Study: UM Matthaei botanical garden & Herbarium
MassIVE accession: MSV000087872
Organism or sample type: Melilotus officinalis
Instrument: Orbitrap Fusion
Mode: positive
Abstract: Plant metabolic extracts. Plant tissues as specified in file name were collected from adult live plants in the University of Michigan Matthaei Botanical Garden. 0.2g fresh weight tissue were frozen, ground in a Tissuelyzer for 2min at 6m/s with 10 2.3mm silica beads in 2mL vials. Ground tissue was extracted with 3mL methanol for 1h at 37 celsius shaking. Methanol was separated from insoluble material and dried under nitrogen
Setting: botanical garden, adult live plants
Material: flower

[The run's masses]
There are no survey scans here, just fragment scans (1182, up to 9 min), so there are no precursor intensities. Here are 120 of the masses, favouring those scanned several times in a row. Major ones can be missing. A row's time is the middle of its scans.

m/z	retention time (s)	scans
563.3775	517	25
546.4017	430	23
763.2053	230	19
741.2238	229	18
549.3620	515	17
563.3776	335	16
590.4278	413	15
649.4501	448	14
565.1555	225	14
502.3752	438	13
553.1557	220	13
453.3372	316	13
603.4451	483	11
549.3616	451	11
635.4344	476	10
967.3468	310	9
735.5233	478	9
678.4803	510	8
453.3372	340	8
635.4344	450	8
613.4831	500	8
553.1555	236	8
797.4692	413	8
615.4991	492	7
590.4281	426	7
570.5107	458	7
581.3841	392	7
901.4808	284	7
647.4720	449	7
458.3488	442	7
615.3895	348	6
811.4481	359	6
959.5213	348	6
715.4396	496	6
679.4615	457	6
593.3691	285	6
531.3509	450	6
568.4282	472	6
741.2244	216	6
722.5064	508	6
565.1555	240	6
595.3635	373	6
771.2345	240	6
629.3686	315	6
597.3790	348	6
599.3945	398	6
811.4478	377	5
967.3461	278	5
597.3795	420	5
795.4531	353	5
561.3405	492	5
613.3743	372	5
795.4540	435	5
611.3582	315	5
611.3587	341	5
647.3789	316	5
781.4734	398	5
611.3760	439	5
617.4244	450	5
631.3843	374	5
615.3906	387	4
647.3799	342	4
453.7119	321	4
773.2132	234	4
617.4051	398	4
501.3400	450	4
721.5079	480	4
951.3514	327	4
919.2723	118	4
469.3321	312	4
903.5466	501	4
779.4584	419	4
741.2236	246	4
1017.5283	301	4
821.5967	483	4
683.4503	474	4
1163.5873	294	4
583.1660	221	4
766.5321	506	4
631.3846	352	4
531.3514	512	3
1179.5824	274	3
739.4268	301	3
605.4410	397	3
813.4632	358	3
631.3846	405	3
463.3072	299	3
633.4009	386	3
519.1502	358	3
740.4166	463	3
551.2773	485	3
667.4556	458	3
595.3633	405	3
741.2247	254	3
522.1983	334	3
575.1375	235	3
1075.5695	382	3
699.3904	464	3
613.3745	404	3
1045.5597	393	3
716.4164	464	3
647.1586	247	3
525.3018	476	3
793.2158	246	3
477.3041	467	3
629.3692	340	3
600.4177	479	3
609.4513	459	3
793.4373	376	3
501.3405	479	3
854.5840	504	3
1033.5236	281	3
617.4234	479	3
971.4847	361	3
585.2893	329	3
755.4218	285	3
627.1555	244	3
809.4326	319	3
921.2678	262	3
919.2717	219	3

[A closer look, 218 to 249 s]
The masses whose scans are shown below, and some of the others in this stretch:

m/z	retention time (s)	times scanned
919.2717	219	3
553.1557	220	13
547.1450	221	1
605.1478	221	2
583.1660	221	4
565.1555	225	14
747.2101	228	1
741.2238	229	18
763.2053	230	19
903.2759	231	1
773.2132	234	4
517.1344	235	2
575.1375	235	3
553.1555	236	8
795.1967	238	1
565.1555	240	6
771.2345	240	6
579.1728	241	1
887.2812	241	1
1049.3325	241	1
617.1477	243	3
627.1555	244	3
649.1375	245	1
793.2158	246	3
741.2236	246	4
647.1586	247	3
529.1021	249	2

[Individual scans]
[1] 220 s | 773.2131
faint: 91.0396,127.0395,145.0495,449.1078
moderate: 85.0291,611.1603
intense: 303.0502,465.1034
C33H41O21+; most likely C33H40O21 as [M+H]+. No structure assigned. Class: Flavonoids.
Fragment ions:
- 611.1603 C27H31O16+
- 465.1034 C21H21O12+
- 303.0502 C15H11O7+
- 85.0291 C4H5O2+
Chance of each structure for C33H40O21 [M+H]+:
- CC1OC(OC2C(Oc3c(-c4ccc(O)c(O)c4)oc4cc(OC5OC(CO)C(O)C(O)C5O)cc(O)c4c3=O)OC(CO)C(O)C2O)C(O)C(O)C1O 0.08
- CC1OC(OCC2OC(Oc3c(-c4ccc(O)cc4)oc4cc(O)c(OC5OC(CO)C(O)C(O)C5O)c(O)c4c3=O)C(O)C(O)C2O)C(O)C(O)C1O 0.04
- CC1OC(OCC2OC(Oc3cc(O)c4c(=O)c(OC5OC(CO)C(O)C(O)C5O)c(-c5ccc(O)c(O)c5)oc4c3)C(O)C(O)C2O)C(O)C(O)C1O 0.03
- not listed 0.85

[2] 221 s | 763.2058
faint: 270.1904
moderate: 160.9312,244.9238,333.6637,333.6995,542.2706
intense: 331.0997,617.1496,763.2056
[M+Na]+ of C33H40O19; a weak lead is CC1OC(Oc2c(-c3ccc(O)cc3)oc3cc(OC4OC(CO)C(O)C(O)C4OC4OC(C)C(O)C(O)C4O)cc(O)c3c2=O)C(O)C(O)C1O or something close to it. Class: Flavonoids.
Fragment ions:
- 763.2056 precursor
- 331.0997 C12H20NaO9+
Chance of each structure for C33H40O19 [M+Na]+:
- CC1OC(Oc2c(-c3ccc(O)cc3)oc3cc(OC4OC(CO)C(O)C(O)C4OC4OC(C)C(O)C(O)C4O)cc(O)c3c2=O)C(O)C(O)C1O 0.35
- Kaempferol-3-O-robinoside-7-O-rhamnoside, CC1OC(OCC2OC(Oc3c(-c4ccc(O)cc4)oc4cc(OC5OC(C)C(O)C(O)C5O)cc(O)c4c3=O)C(O)C(O)C2O)C(O)C(O)C1O 0.15
- Kaempferol-3-Glucoside-2''-Rhamnoside-7-Rhamnoside, CC1OC(Oc2cc(O)c3c(=O)c(OC4OC(CO)C(O)C(O)C4OC4OC(C)C(O)C(O)C4O)c(-c4ccc(O)cc4)oc3c2)C(O)C(O)C1O 0.06
- not listed 0.44

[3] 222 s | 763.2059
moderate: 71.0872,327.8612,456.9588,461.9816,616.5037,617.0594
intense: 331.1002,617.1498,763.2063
C33H40NaO19+; most likely C33H40O19 as [M+Na]+. No structure assigned. Class: Flavonoids.
Fragment ions:
- 763.2063 precursor
- 331.1002 C12H20NaO9+
Chance of each structure for C33H40O19 [M+Na]+:
- Grosvenorine, CC1OC(Oc2c(-c3ccc(O)cc3)oc3cc(OC4OC(C)C(O)C(O)C4OC4OC(CO)C(O)C(O)C4O)cc(O)c3c2=O)C(O)C(O)C1O 0.20
- CC1OC(Oc2c(-c3ccc(O)cc3)oc3cc(OC4OC(CO)C(O)C(O)C4OC4OC(C)C(O)C(O)C4O)cc(O)c3c2=O)C(O)C(O)C1O 0.15
- CC1OC(OCC2OC(Oc3c(-c4ccc(O)cc4)oc4cc(C5OC(CO)C(O)C(O)C5O)cc(O)c4c3=O)C(O)C(O)C2O)C(O)C(O)C1O 0.11
- CC1OC(Oc2cc(O)c3c(=O)c(O)c(-c4ccc(OC5C(CO)OC(OC6C(C)OC(O)C(O)C6O)C(O)C5O)cc4)oc3c2)C(O)C(O)C1O 0.07
- not listed 0.47

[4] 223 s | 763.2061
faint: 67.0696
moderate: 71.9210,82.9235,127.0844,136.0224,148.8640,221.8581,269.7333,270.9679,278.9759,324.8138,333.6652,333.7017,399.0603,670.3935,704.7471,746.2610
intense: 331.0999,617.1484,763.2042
Composition C33H40NaO19+; not identified further. A better scan would help confirm this.
Fragment ions:
- 763.2042 precursor
- 617.1484 C27H30NaO15+
- 331.0999 C12H20NaO9+
Chance of each structure for C33H40O19 [M+Na]+:
- Grosvenorine, CC1OC(Oc2c(-c3ccc(O)cc3)oc3cc(OC4OC(C)C(O)C(O)C4OC4OC(CO)C(O)C(O)C4O)cc(O)c3c2=O)C(O)C(O)C1O 0.20
- CC1OC(Oc2c(-c3ccc(O)cc3)oc3cc(OC4OC(CO)C(O)C(O)C4OC4OC(C)C(O)C(O)C4O)cc(O)c3c2=O)C(O)C(O)C1O 0.12
- CC1OC(OCC2OC(Oc3c(-c4ccc(O)cc4)oc4cc(C5OC(CO)C(O)C(O)C5O)cc(O)c4c3=O)C(O)C(O)C2O)C(O)C(O)C1O 0.10
- CC1OC(Oc2cc(O)c3c(=O)c(O)c(-c4ccc(OC5C(CO)OC(OC6C(C)OC(O)C(O)C6O)C(O)C5O)cc4)oc3c2)C(O)C(O)C1O 0.05
- not listed 0.53

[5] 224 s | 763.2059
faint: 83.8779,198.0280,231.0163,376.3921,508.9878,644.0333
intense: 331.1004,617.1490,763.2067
C33H40NaO19+; most likely C33H40O19 as [M+Na]+. No structure assigned. Class: Flavonoids.
Fragment ions:
- 763.2067 precursor
- 617.1490 C27H30NaO15+
- 331.1004 C12H20NaO9+
Chance of each structure for C33H40O19 [M+Na]+:
- Grosvenorine, CC1OC(Oc2c(-c3ccc(O)cc3)oc3cc(OC4OC(C)C(O)C(O)C4OC4OC(CO)C(O)C(O)C4O)cc(O)c3c2=O)C(O)C(O)C1O 0.25
- CC1OC(Oc2c(-c3ccc(O)cc3)oc3cc(OC4OC(CO)C(O)C(O)C4OC4OC(C)C(O)C(O)C4O)cc(O)c3c2=O)C(O)C(O)C1O 0.15
- CC1OC(OCC2OC(Oc3c(-c4ccc(O)cc4)oc4cc(C5OC(CO)C(O)C(O)C5O)cc(O)c4c3=O)C(O)C(O)C2O)C(O)C(O)C1O 0.12
- CC1OC(Oc2cc(O)c3c(=O)c(O)c(-c4ccc(OC5C(CO)OC(OC6C(C)OC(O)C(O)C6O)C(O)C5O)cc4)oc3c2)C(O)C(O)C1O 0.07
- not listed 0.41

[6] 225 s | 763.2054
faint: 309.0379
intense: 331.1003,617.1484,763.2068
[M+Na]+ of C33H40O19; a weak lead is CC1OC(Oc2c(-c3ccc(O)cc3)oc3cc(OC4OC(CO)C(O)C(O)C4OC4OC(C)C(O)C(O)C4O)cc(O)c3c2=O)C(O)C(O)C1O or something close to it. Class: Flavonoids.
Fragment ions:
- 763.2068 precursor
- 617.1484 C27H30NaO15+
- 331.1003 C12H20NaO9+
Chance of each structure for C33H40O19 [M+Na]+:
- CC1OC(Oc2c(-c3ccc(O)cc3)oc3cc(OC4OC(CO)C(O)C(O)C4OC4OC(C)C(O)C(O)C4O)cc(O)c3c2=O)C(O)C(O)C1O 0.29
- Kaempferol-3-Glucoside-2''-Rhamnoside-7-Rhamnoside, CC1OC(Oc2cc(O)c3c(=O)c(OC4OC(CO)C(O)C(O)C4OC4OC(C)C(O)C(O)C4O)c(-c4ccc(O)cc4)oc3c2)C(O)C(O)C1O 0.23
- Kaempferol-3-O-robinoside-7-O-rhamnoside, CC1OC(OCC2OC(Oc3c(-c4ccc(O)cc4)oc4cc(OC5OC(C)C(O)C(O)C5O)cc(O)c4c3=O)C(O)C(O)C2O)C(O)C(O)C1O 0.19
- not listed 0.29

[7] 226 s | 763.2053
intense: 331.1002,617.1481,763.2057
[M+Na]+ of C33H40O19; a weak lead is CC1OC(Oc2c(-c3ccc(O)cc3)oc3cc(OC4OC(CO)C(O)C(O)C4OC4OC(C)C(O)C(O)C4O)cc(O)c3c2=O)C(O)C(O)C1O or something close to it. Class: Flavonoids.
Fragment ions:
- 763.2057 precursor
- 617.1481 C27H30NaO15+
- 331.1002 C12H20NaO9+

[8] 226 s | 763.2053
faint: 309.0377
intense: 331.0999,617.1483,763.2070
[M+Na]+ of C33H40O19; a weak lead is CC1OC(Oc2c(-c3ccc(O)cc3)oc3cc(OC4OC(CO)C(O)C(O)C4OC4OC(C)C(O)C(O)C4O)cc(O)c3c2=O)C(O)C(O)C1O or something close to it. Class: Flavonoids.
Fragment ions:
- 763.2070 precursor
- 617.1483 C27H30NaO15+
- 331.0999 C12H20NaO9+
Chance of each structure for C33H40O19 [M+Na]+:
- CC1OC(Oc2c(-c3ccc(O)cc3)oc3cc(OC4OC(CO)C(O)C(O)C4OC4OC(C)C(O)C(O)C4O)cc(O)c3c2=O)C(O)C(O)C1O 0.29
- Kaempferol-3-Glucoside-2''-Rhamnoside-7-Rhamnoside, CC1OC(Oc2cc(O)c3c(=O)c(OC4OC(CO)C(O)C(O)C4OC4OC(C)C(O)C(O)C4O)c(-c4ccc(O)cc4)oc3c2)C(O)C(O)C1O 0.23
- Kaempferol-3-O-robinoside-7-O-rhamnoside, CC1OC(OCC2OC(Oc3c(-c4ccc(O)cc4)oc4cc(OC5OC(C)C(O)C(O)C5O)cc(O)c4c3=O)C(O)C(O)C2O)C(O)C(O)C1O 0.19
- not listed 0.29

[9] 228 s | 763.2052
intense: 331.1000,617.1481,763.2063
[M+Na]+ of C33H40O19; a weak lead is CC1OC(Oc2c(-c3ccc(O)cc3)oc3cc(OC4OC(CO)C(O)C(O)C4OC4OC(C)C(O)C(O)C4O)cc(O)c3c2=O)C(O)C(O)C1O or something close to it. Class: Flavonoids.
Fragment ions:
- 763.2063 precursor
- 617.1481 C27H30NaO15+
- 331.1000 C12H20NaO9+
Chance of each structure for C33H40O19 [M+Na]+:
- CC1OC(Oc2c(-c3ccc(O)cc3)oc3cc(OC4OC(CO)C(O)C(O)C4OC4OC(C)C(O)C(O)C4O)cc(O)c3c2=O)C(O)C(O)C1O 0.29
- Kaempferol-3-Glucoside-2''-Rhamnoside-7-Rhamnoside, CC1OC(Oc2cc(O)c3c(=O)c(OC4OC(CO)C(O)C(O)C4OC4OC(C)C(O)C(O)C4O)c(-c4ccc(O)cc4)oc3c2)C(O)C(O)C1O 0.23
- Kaempferol-3-O-robinoside-7-O-rhamnoside, CC1OC(OCC2OC(Oc3c(-c4ccc(O)cc4)oc4cc(OC5OC(C)C(O)C(O)C5O)cc(O)c4c3=O)C(O)C(O)C2O)C(O)C(O)C1O 0.19
- not listed 0.29

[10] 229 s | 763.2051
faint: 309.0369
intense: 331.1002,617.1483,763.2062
[M+Na]+ of C33H40O19; a weak lead is CC1OC(Oc2c(-c3ccc(O)cc3)oc3cc(OC4OC(CO)C(O)C(O)C4OC4OC(C)C(O)C(O)C4O)cc(O)c3c2=O)C(O)C(O)C1O or something close to it. Class: Flavonoids.
Fragment ions:
- 763.2062 precursor
- 617.1483 C27H30NaO15+
- 331.1002 C12H20NaO9+
Chance of each structure for C33H40O19 [M+Na]+:
- CC1OC(Oc2c(-c3ccc(O)cc3)oc3cc(OC4OC(CO)C(O)C(O)C4OC4OC(C)C(O)C(O)C4O)cc(O)c3c2=O)C(O)C(O)C1O 0.29
- Kaempferol-3-Glucoside-2''-Rhamnoside-7-Rhamnoside, CC1OC(Oc2cc(O)c3c(=O)c(OC4OC(CO)C(O)C(O)C4OC4OC(C)C(O)C(O)C4O)c(-c4ccc(O)cc4)oc3c2)C(O)C(O)C1O 0.23
- Kaempferol-3-O-robinoside-7-O-rhamnoside, CC1OC(OCC2OC(Oc3c(-c4ccc(O)cc4)oc4cc(OC5OC(C)C(O)C(O)C5O)cc(O)c4c3=O)C(O)C(O)C2O)C(O)C(O)C1O 0.19
- not listed 0.29

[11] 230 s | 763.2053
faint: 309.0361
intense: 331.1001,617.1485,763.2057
[M+Na]+ of C33H40O19; a weak lead is CC1OC(Oc2c(-c3ccc(O)cc3)oc3cc(OC4OC(CO)C(O)C(O)C4OC4OC(C)C(O)C(O)C4O)cc(O)c3c2=O)C(O)C(O)C1O or something close to it. Class: Flavonoids.
Fragment ions:
- 763.2057 precursor
- 617.1485 C27H30NaO15+
- 331.1001 C12H20NaO9+
Chance of each structure for C33H40O19 [M+Na]+:
- CC1OC(Oc2c(-c3ccc(O)cc3)oc3cc(OC4OC(CO)C(O)C(O)C4OC4OC(C)C(O)C(O)C4O)cc(O)c3c2=O)C(O)C(O)C1O 0.29
- Kaempferol-3-Glucoside-2''-Rhamnoside-7-Rhamnoside, CC1OC(Oc2cc(O)c3c(=O)c(OC4OC(CO)C(O)C(O)C4OC4OC(C)C(O)C(O)C4O)c(-c4ccc(O)cc4)oc3c2)C(O)C(O)C1O 0.23
- Kaempferol-3-O-robinoside-7-O-rhamnoside, CC1OC(OCC2OC(Oc3c(-c4ccc(O)cc4)oc4cc(OC5OC(C)C(O)C(O)C5O)cc(O)c4c3=O)C(O)C(O)C2O)C(O)C(O)C1O 0.19
- not listed 0.29

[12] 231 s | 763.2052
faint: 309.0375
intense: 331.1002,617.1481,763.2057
[M+Na]+ of C33H40O19; a weak lead is CC1OC(Oc2c(-c3ccc(O)cc3)oc3cc(OC4OC(CO)C(O)C(O)C4OC4OC(C)C(O)C(O)C4O)cc(O)c3c2=O)C(O)C(O)C1O or something close to it. Class: Flavonoids.
Fragment ions:
- 763.2057 precursor
- 617.1481 C27H30NaO15+
- 331.1002 C12H20NaO9+
Chance of each structure for C33H40O19 [M+Na]+:
- CC1OC(Oc2c(-c3ccc(O)cc3)oc3cc(OC4OC(CO)C(O)C(O)C4OC4OC(C)C(O)C(O)C4O)cc(O)c3c2=O)C(O)C(O)C1O 0.29
- Kaempferol-3-Glucoside-2''-Rhamnoside-7-Rhamnoside, CC1OC(Oc2cc(O)c3c(=O)c(OC4OC(CO)C(O)C(O)C4OC4OC(C)C(O)C(O)C4O)c(-c4ccc(O)cc4)oc3c2)C(O)C(O)C1O 0.23
- Kaempferol-3-O-robinoside-7-O-rhamnoside, CC1OC(OCC2OC(Oc3c(-c4ccc(O)cc4)oc4cc(OC5OC(C)C(O)C(O)C5O)cc(O)c4c3=O)C(O)C(O)C2O)C(O)C(O)C1O 0.19
- not listed 0.29

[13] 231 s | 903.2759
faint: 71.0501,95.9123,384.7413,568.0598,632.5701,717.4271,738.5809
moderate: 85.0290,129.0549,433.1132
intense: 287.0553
C39H51O24+; most likely C39H50O24 as [M+H]+. No structure assigned. Class: Flavonoids.
Fragment ions:
- 433.1132 C21H21O10+
- 287.0553 C15H11O6+
- 129.0549 C6H9O3+
- 85.0290 C4H5O2+
Chance of each structure for C39H50O24 [M+H]+:
- CC1OC(Oc2c(-c3ccc(O)cc3)oc3cc(OC4OC(C)C(O)C(O)C4OC4OC(CO)C(O)C(O)C4OC4OC(CO)C(O)C(O)C4O)cc(O)c3c2=O)C(O)C(O)C1O 0.13
- CC1OC(OCC2OC(OC3C(Oc4c(-c5ccc(O)cc5)oc5cc(OC6OC(C)C(O)C(O)C6O)cc(O)c5c4=O)OC(CO)C(O)C3O)C(O)C(O)C2O)C(O)C(O)C1O 0.08
- CC1OC(OC2C(O)C(C)OC(Oc3cc(O)c4c(=O)c(OC5OC(COC6OC(CO)C(O)C(O)C6O)C(O)C(O)C5O)c(-c5ccc(O)cc5)oc4c3)C2O)C(O)C(O)C1O 0.07
- CC1OC(Oc2cc(O)c3c(=O)c(OC4OC(C)C(OC5OC(CO)C(O)C(O)C5O)C(O)C4O)c(-c4ccc(O)cc4)oc3c2)C(O)C(O)C1OC1OC(CO)C(O)C(O)C1O 0.04
- not listed 0.68

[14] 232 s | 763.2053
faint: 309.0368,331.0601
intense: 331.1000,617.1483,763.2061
[M+Na]+ of C33H40O19; a weak lead is CC1OC(Oc2c(-c3ccc(O)cc3)oc3cc(OC4OC(CO)C(O)C(O)C4OC4OC(C)C(O)C(O)C4O)cc(O)c3c2=O)C(O)C(O)C1O or something close to it. Class: Flavonoids.
Fragment ions:
- 763.2061 precursor
- 617.1483 C27H30NaO15+
- 331.1000 C12H20NaO9+
Chance of each structure for C33H40O19 [M+Na]+:
- CC1OC(Oc2c(-c3ccc(O)cc3)oc3cc(OC4OC(CO)C(O)C(O)C4OC4OC(C)C(O)C(O)C4O)cc(O)c3c2=O)C(O)C(O)C1O 0.29
- Kaempferol-3-Glucoside-2''-Rhamnoside-7-Rhamnoside, CC1OC(Oc2cc(O)c3c(=O)c(OC4OC(CO)C(O)C(O)C4OC4OC(C)C(O)C(O)C4O)c(-c4ccc(O)cc4)oc3c2)C(O)C(O)C1O 0.23
- Kaempferol-3-O-robinoside-7-O-rhamnoside, CC1OC(OCC2OC(Oc3c(-c4ccc(O)cc4)oc4cc(OC5OC(C)C(O)C(O)C5O)cc(O)c4c3=O)C(O)C(O)C2O)C(O)C(O)C1O 0.19
- not listed 0.29

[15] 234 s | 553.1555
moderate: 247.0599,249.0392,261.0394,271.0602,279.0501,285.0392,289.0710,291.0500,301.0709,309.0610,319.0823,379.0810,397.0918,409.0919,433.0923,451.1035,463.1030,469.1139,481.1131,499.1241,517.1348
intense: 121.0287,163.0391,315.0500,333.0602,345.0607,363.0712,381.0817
C25H29O14+; most likely C25H28O14 as [M+H]+. No structure assigned.
Fragment ions:
- 517.1348 C25H25O12+ (loss of 2 H2O)
- 499.1241 C25H23O11+ (loss of 3 H2O)
- 481.1131 C25H21O10+
- 469.1139 C24H21O10+
- 463.1030 C25H19O9+
- 451.1035 C24H19O9+
- 433.0923 C24H17O8+
- 409.0919 C22H17O8+
- 381.0817 C17H17O10+
- 363.0712 C17H15O9+
- 345.0607 C17H13O8+
- 333.0602 C16H13O8+
- 319.0823 C16H15O7+
- 315.0500 C16H11O7+
- 309.0610 C14H13O8+
- 301.0709 C16H13O6+
- 291.0500 C14H11O7+
- 289.0710 C15H13O6+
- 285.0392 C15H9O6+
- 279.0501 C13H11O7+
- 271.0602 C15H11O5+
- 261.0394 C13H9O6+
- 249.0392 C12H9O6+
- 247.0599 C13H11O5+
- 163.0391 C9H7O3+
- 121.0287 C7H5O2+

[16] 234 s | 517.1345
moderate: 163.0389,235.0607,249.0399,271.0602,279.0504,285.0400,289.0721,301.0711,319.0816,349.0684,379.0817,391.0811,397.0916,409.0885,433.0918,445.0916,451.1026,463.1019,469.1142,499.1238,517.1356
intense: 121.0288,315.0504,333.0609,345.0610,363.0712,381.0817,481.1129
Appears at about the same time as scan 15, and the two masses fit one molecule, C25H28O14, as [M+H]+ there and [M+H-2H2O]+ here. That would make the ion C25H25O12+.
Fragment ions:
- 517.1356 precursor
- 499.1238 C25H23O11+ (loss of H2O)
- 481.1129 C25H21O10+ (loss of 2 H2O)
- 469.1142 C24H21O10+ (loss of CH4O2)
- 463.1019 C25H19O9+ (loss of 3 H2O)
- 451.1026 C24H19O9+
- 445.0916 C25H17O8+
- 433.0918 C24H17O8+
- 397.0916 C21H17O8+
- 391.0811 C22H15O7+
- 381.0817 C17H17O10+
- 379.0817 C21H15O7+
- 363.0712 C17H15O9+
- 345.0610 C17H13O8+
- 333.0609 C16H13O8+
- 319.0816 C16H15O7+
- 315.0504 C16H11O7+
- 301.0711 C16H13O6+
- 289.0721 C15H13O6+
- 285.0400 C15H9O6+
- 279.0504 C13H11O7+
- 271.0602 C15H11O5+
- 249.0399 C12H9O6+
- 235.0607 C12H11O5+
- 163.0389 C9H7O3+
- 121.0288 C7H5O2+

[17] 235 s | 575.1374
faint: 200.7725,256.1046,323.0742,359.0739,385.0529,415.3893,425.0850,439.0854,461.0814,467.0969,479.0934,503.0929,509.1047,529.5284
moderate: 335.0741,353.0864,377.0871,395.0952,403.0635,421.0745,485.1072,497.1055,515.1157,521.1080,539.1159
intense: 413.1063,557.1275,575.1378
Elutes with scan 15, and the two masses fit one molecule, C25H28O14, as [M+H]+ there and [M+Na]+ here. So this ion is probably C25H28NaO14+.
Fragment ions:
- 575.1378 precursor
- 557.1275 C25H26NaO13+ (loss of H2O)
- 515.1157 C23H24NaO12+ (loss of C2H4O2)
- 497.1055 C23H22NaO11+ (loss of C2H6O3)
- 421.0745 C17H18NaO11+
- 403.0635 C17H16NaO10+
- 395.0952 C16H20NaO10+
- 385.0529 C17H14NaO9+
- 377.0871 C18H17O9+
- 335.0741 C14H16NaO8+
- 323.0742 C13H16NaO8+

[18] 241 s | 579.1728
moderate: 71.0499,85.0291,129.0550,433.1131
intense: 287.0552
Kaempferitrin, C27H30O14, [M+H]+, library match (level 2). SMILES CC1OC(Oc2cc(O)c3c(=O)c(OC4OC(C)C(O)C(O)C4O)c(-c4ccc(O)cc4)oc3c2)C(O)C(O)C1O Isomers are not excluded. Compound class: Flavonoids.
Fragment ions:
- 433.1131 C21H21O10+
- 287.0552 C15H11O6+
- 129.0550 C6H9O3+
- 85.0291 C4H5O2+
- 71.0499 C4H7O+

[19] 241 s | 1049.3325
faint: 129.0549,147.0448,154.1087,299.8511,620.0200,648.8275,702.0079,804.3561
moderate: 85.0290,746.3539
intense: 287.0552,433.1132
C45H61O28+; most likely C45H60O28 as [M+H]+. No structure assigned. Class: Flavonoids.
Fragment ions:
- 433.1132 C21H21O10+
- 287.0552 C15H11O6+
- 147.0448 C9H7O2+
- 85.0290 C4H5O2+

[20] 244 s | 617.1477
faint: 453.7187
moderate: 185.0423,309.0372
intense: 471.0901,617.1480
Kaempferol-3-O-glucoside-7-O-rhamnoside, CC1OC(Oc2cc(O)c3c(=O)c(OC4OC(CO)C(O)C(O)C4O)c(-c4ccc(O)cc4)oc3c2)C(O)C(O)C1O or a close isomer (C27H30O15, [M+Na]+). Class: Flavonoids.
Fragment ions:
- 617.1480 precursor
- 471.0901 C21H20NaO11+
- 309.0372 C15H10NaO6+
- 185.0423 C6H10NaO5+
Chance of each structure for C27H30O15 [M+Na]+:
- Kaempferol-3-O-glucoside-7-O-rhamnoside, CC1OC(Oc2cc(O)c3c(=O)c(OC4OC(CO)C(O)C(O)C4O)c(-c4ccc(O)cc4)oc3c2)C(O)C(O)C1O 0.31
- kaempferol 3-O-rhamnoside-7-O-glucoside, CC1OC(Oc2c(-c3ccc(O)cc3)oc3cc(OC4OC(CO)C(O)C(O)C4O)cc(O)c3c2=O)C(O)C(O)C1O 0.11
- CC1OC(Oc2cc(O)cc3oc(-c4ccc(O)cc4)c(OC4OC(CO)C(O)C(O)C4O)c(=O)c23)C(O)C(O)C1O 0.03
- not listed 0.55

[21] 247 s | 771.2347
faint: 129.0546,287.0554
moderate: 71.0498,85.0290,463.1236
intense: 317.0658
[M+H]+ of C34H42O20; a weak lead is COc1cc(-c2oc3cc(OC4OC(COC5OC(C)C(O)C(O)C5O)C(O)C(O)C4O)cc(O)c3c(=O)c2OC2OC(C)C(O)C(O)C2O)ccc1O or something close to it. Class: Flavonoids.
Fragment ions:
- 463.1236 C22H23O11+
- 317.0658 C16H13O7+
- 129.0546 C6H9O3+
- 85.0290 C4H5O2+
- 71.0498 C4H7O+

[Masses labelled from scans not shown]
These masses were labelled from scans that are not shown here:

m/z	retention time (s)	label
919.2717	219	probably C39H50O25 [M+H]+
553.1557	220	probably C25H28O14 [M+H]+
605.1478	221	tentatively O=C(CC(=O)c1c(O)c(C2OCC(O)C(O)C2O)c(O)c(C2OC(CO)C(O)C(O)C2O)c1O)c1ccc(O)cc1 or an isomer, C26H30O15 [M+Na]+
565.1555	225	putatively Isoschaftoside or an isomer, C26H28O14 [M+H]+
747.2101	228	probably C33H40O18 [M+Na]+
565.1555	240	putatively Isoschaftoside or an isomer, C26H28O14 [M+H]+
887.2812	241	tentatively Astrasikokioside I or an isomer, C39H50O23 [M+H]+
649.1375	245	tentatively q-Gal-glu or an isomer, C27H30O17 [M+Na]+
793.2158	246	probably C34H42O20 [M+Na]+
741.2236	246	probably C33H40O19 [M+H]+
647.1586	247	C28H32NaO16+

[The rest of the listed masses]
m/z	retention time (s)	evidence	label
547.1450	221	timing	probably [M+H-H2O]+ of the molecule that gives 565.1555 (putatively Isoschaftoside or an isomer)
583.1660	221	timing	probably [M+H]+ of the molecule that gives 605.1478 (C26H30O15)
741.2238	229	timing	probably [M+H]+ of the molecule that gives 763.2053 (C33H40O19)
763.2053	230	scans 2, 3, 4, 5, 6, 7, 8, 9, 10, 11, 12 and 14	tentatively CC1OC(Oc2c(-c3ccc(O)cc3)oc3cc(OC4OC(CO)C(O)C(O)C4OC4OC(C)C(O)C(O)C4O)cc(O)c3c2=O)C(O)C(O)C1O or an isomer, C33H40O19 [M+Na]+
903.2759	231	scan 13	probably C39H50O24 [M+H]+
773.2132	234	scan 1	probably C33H40O21 [M+H]+
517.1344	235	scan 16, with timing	probably [M+H-2H2O]+ of the molecule that gives 553.1555 (C25H28O14)
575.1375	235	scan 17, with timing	probably [M+Na]+ of the molecule that gives 553.1555 (C25H28O14)
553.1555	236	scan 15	probably C25H28O14 [M+H]+
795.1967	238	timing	probably [M+Na]+ of the molecule that gives 773.2132 (C33H40O21)
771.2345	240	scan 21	tentatively COc1cc(-c2oc3cc(OC4OC(COC5OC(C)C(O)C(O)C5O)C(O)C(O)C4O)cc(O)c3c(=O)c2OC2OC(C)C(O)C(O)C2O)ccc1O or an isomer, C34H42O20 [M+H]+
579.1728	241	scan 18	putatively Kaempferitrin or an isomer, C27H30O14 [M+H]+
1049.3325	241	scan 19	probably C45H60O28 [M+H]+
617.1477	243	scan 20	Kaempferol-3-O-glucoside-7-O-rhamnoside or an isomer, C27H30O15 [M+Na]+
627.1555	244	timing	probably [M+H]+ of the molecule that gives 649.1375 (tentatively q-Gal-glu or an isomer)
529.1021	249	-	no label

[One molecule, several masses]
- At 221 s, 2 masses probably come from one molecule, tentatively O=C(CC(=O)c1c(O)c(C2OCC(O)C(O)C2O)c(O)c(C2OC(CO)C(O)C(O)C2O)c1O)c1ccc(O)cc1 or an isomer (C26H30O15): 605.1478 [M+Na]+ and 583.1660 [M+H]+.
- At 225 s, 2 masses probably come from one molecule, putatively Isoschaftoside or an isomer (C26H28O14): 565.1555 [M+H]+ and 547.1450 [M+H-H2O]+.
- At 230 s, 2 masses probably come from one molecule, tentatively CC1OC(Oc2c(-c3ccc(O)cc3)oc3cc(OC4OC(CO)C(O)C(O)C4OC4OC(C)C(O)C(O)C4O)cc(O)c3c2=O)C(O)C(O)C1O or an isomer (C33H40O19): 763.2053 [M+Na]+ and 741.2238 [M+H]+.
- At 234 s, 2 masses probably come from one molecule, C33H40O21: 773.2132 [M+H]+ and 795.1967 [M+Na]+.
- At 236 s, 3 masses probably come from one molecule, C25H28O14: 553.1555 [M+H]+, 575.1375 [M+Na]+ and 517.1344 [M+H-2H2O]+.
- At 245 s, 2 masses probably come from one molecule, tentatively q-Gal-glu or an isomer (C27H30O17): 649.1375 [M+Na]+ and 627.1555 [M+H]+.